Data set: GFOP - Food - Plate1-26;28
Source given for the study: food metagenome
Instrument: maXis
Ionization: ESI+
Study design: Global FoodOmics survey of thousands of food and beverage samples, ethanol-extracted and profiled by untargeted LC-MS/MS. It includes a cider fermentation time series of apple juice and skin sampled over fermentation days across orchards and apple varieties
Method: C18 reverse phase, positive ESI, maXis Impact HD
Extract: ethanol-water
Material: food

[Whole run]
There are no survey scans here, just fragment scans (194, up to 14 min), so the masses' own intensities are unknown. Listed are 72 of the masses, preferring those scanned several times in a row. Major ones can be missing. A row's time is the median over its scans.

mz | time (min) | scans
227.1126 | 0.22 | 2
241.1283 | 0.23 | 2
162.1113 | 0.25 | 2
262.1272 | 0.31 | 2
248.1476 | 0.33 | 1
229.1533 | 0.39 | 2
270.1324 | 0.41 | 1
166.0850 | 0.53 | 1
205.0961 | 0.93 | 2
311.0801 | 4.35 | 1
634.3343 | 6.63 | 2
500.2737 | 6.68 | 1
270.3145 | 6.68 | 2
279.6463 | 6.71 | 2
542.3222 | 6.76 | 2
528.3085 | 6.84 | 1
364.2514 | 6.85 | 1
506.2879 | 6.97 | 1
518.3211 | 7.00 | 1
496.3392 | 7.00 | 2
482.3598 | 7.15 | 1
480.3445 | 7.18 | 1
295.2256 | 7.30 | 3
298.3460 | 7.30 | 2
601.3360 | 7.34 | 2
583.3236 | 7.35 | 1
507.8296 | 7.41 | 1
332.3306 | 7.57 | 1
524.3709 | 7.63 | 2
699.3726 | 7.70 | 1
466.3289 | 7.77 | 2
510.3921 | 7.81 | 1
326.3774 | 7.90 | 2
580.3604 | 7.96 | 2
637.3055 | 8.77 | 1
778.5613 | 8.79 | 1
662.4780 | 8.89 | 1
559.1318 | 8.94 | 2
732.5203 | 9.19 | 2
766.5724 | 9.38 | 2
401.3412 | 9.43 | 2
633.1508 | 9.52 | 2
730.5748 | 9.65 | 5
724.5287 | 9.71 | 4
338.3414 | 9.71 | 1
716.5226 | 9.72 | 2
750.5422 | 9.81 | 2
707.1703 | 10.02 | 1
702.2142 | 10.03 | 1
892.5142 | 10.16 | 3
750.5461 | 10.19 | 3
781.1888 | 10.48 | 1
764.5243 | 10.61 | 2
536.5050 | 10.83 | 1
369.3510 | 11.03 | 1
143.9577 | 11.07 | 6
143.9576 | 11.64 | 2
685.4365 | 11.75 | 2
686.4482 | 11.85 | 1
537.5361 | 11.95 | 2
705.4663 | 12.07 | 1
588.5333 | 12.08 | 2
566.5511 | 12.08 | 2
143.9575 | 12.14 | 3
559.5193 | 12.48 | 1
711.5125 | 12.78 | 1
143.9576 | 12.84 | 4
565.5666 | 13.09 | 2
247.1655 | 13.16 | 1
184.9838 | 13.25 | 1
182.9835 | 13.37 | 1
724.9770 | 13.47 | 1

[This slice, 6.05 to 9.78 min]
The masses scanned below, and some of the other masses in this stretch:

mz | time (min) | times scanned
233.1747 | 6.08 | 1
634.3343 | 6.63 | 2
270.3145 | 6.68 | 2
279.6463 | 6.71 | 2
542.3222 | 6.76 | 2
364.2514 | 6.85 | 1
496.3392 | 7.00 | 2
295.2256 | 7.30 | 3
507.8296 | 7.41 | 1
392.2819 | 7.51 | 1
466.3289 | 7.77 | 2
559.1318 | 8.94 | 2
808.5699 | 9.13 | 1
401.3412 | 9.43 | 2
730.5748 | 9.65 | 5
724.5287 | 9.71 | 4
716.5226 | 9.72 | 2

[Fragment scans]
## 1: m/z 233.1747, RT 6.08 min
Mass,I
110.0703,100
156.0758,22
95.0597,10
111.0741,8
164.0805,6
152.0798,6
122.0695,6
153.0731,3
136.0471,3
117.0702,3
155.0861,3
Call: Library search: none. Ranked ion formulas (unconfirmed): C13H21N4+ 0.15.

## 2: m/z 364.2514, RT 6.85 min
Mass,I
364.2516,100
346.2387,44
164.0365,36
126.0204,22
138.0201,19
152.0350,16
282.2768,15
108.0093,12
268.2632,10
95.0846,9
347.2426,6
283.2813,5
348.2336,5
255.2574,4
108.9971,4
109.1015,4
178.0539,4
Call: Ion C18H38NO4S+, likely [M+H]+ of C18H37NO4S; structure open. Confidence 0.88. Likely class: Organic sulfonic acids and derivatives.
Fragment ions:
- 95.0846: C7H11+
- 108.0093: C2H6NO2S+
- 109.1015: C8H13+
- 126.0204: C2H8NO3S+
- 138.0201: C3H8NO3S+
- 164.0365: C5H10NO3S+
- 268.2632: C17H34NO+ (CH4O3S lost)
- 282.2768: C18H36NO+ (H2O3S lost)
- 346.2387: C18H36NO3S+ (H2O lost)
- 364.2516: precursor
Possible structures for C18H37NO4S [M+H]+ (probability):
- CCCCCCCCCCCCCCC(=O)CNCCS(=O)(=O)O (in silico) (21%)
- none of these (79%)

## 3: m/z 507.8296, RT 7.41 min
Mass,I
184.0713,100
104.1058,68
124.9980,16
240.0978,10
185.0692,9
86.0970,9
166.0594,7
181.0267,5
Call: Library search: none. Formula: undetermined. Fragments with one fitting formula: 104.1058 C5H14NO+, 86.0970 C5H12N+.

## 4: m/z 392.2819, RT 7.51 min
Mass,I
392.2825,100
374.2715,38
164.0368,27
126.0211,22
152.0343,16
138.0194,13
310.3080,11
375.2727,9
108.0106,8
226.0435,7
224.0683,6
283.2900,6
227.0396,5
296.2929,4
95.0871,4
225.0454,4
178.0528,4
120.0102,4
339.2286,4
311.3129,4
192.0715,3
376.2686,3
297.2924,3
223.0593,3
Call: Ion C20H42NO4S+, likely [M+H]+ of C20H41NO4S; structure open. Confidence 0.76.
Fragment ions:
- 108.0106: C2H6NO2S+
- 120.0102: C3H6NO2S+
- 126.0211: C2H8NO3S+
- 164.0368: C5H10NO3S+
- 178.0528: C6H12NO3S+
- 296.2929: C19H38NO+ (CH4O3S lost)
- 310.3080: C20H40NO+ (H2O3S lost)
- 374.2715: C20H40NO3S+ (H2O lost)
- 392.2825: precursor
Possible structures for C20H41NO4S [M+H]+ (probability):
- CCCCCCCCCCCCCCCCC(=O)CNCCS(=O)(=O)O (in silico) (21%)
- none of these (79%)

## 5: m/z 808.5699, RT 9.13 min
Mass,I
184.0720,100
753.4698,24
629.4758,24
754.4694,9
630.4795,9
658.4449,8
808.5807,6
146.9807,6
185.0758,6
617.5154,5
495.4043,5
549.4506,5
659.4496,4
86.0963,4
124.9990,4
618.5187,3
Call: Ion C42H83NO11P+, likely [M+H]+ of C42H82NO11P; structure open. Confidence 0.72. Likely class: Glycerophospholipids.
Fragment ions:
- 495.4043: C30H55O5+
- 549.4506: C34H61O5+
- 617.5154: C39H69O5+
- 659.4496: C32H68O11P+
Possible structures (probability):
- CCCCCCCCCCCCCCCC(=O)OCC(COP(=O)([O-])OCC[N+](C)(C)C)OC(=O)CCCCCCCC1OOC(CCCCCCCC)O1 as [M+H]+ (45%)
- CCCCCCCCCCCCCCCC(=O)OCC(COP(=O)(O)OCC[N+](C)(C)C)OC(=O)CCCCCCCC1OOOC1CCCCCCCC as [M]+ (3%)
- none of these (52%)

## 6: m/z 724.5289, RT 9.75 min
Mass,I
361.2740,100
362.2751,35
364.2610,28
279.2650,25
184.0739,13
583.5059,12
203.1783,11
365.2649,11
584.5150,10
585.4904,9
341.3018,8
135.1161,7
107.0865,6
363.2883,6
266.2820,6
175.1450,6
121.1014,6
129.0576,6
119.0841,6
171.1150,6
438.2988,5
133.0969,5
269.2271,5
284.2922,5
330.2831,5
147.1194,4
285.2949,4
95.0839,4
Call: Ion formula C41H75NO7P+; adduct and structure open. Confidence 1.00. Likely class: Glycerophospholipids.
Fragment ions:
- 119.0841: C9H11+
- 121.1014: C9H13+
- 135.1161: C10H15+
- 171.1150: C13H15+
- 203.1783: C15H23+
- 266.2820: C18H36N+
- 269.2271: C20H29+
- 279.2650: C19H35O+
- 284.2922: C18H38NO+
- 341.3018: C21H41O3+
- 363.2883: C23H39O3+
- 438.2988: C21H45NO6P+
- 583.5059: C39H67O3+
- 584.5150: C35H71NO3P+

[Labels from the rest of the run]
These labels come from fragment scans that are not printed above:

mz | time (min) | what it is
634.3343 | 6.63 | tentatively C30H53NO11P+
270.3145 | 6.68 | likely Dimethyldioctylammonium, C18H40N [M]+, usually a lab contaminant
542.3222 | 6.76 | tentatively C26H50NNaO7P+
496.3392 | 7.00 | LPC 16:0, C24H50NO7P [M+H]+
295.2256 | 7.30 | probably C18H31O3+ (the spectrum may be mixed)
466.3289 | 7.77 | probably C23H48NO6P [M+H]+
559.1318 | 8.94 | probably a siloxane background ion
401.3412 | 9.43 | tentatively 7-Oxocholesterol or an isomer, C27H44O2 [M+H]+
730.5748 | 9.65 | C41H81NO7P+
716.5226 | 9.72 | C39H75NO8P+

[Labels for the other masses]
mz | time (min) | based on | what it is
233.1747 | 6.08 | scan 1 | unknown
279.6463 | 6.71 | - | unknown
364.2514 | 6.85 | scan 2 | probably C18H37NO4S [M+H]+
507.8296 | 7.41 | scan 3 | unknown
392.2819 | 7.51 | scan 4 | probably C20H41NO4S [M+H]+
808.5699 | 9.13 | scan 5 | probably C42H82NO11P [M+H]+
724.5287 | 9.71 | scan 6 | C41H75NO7P+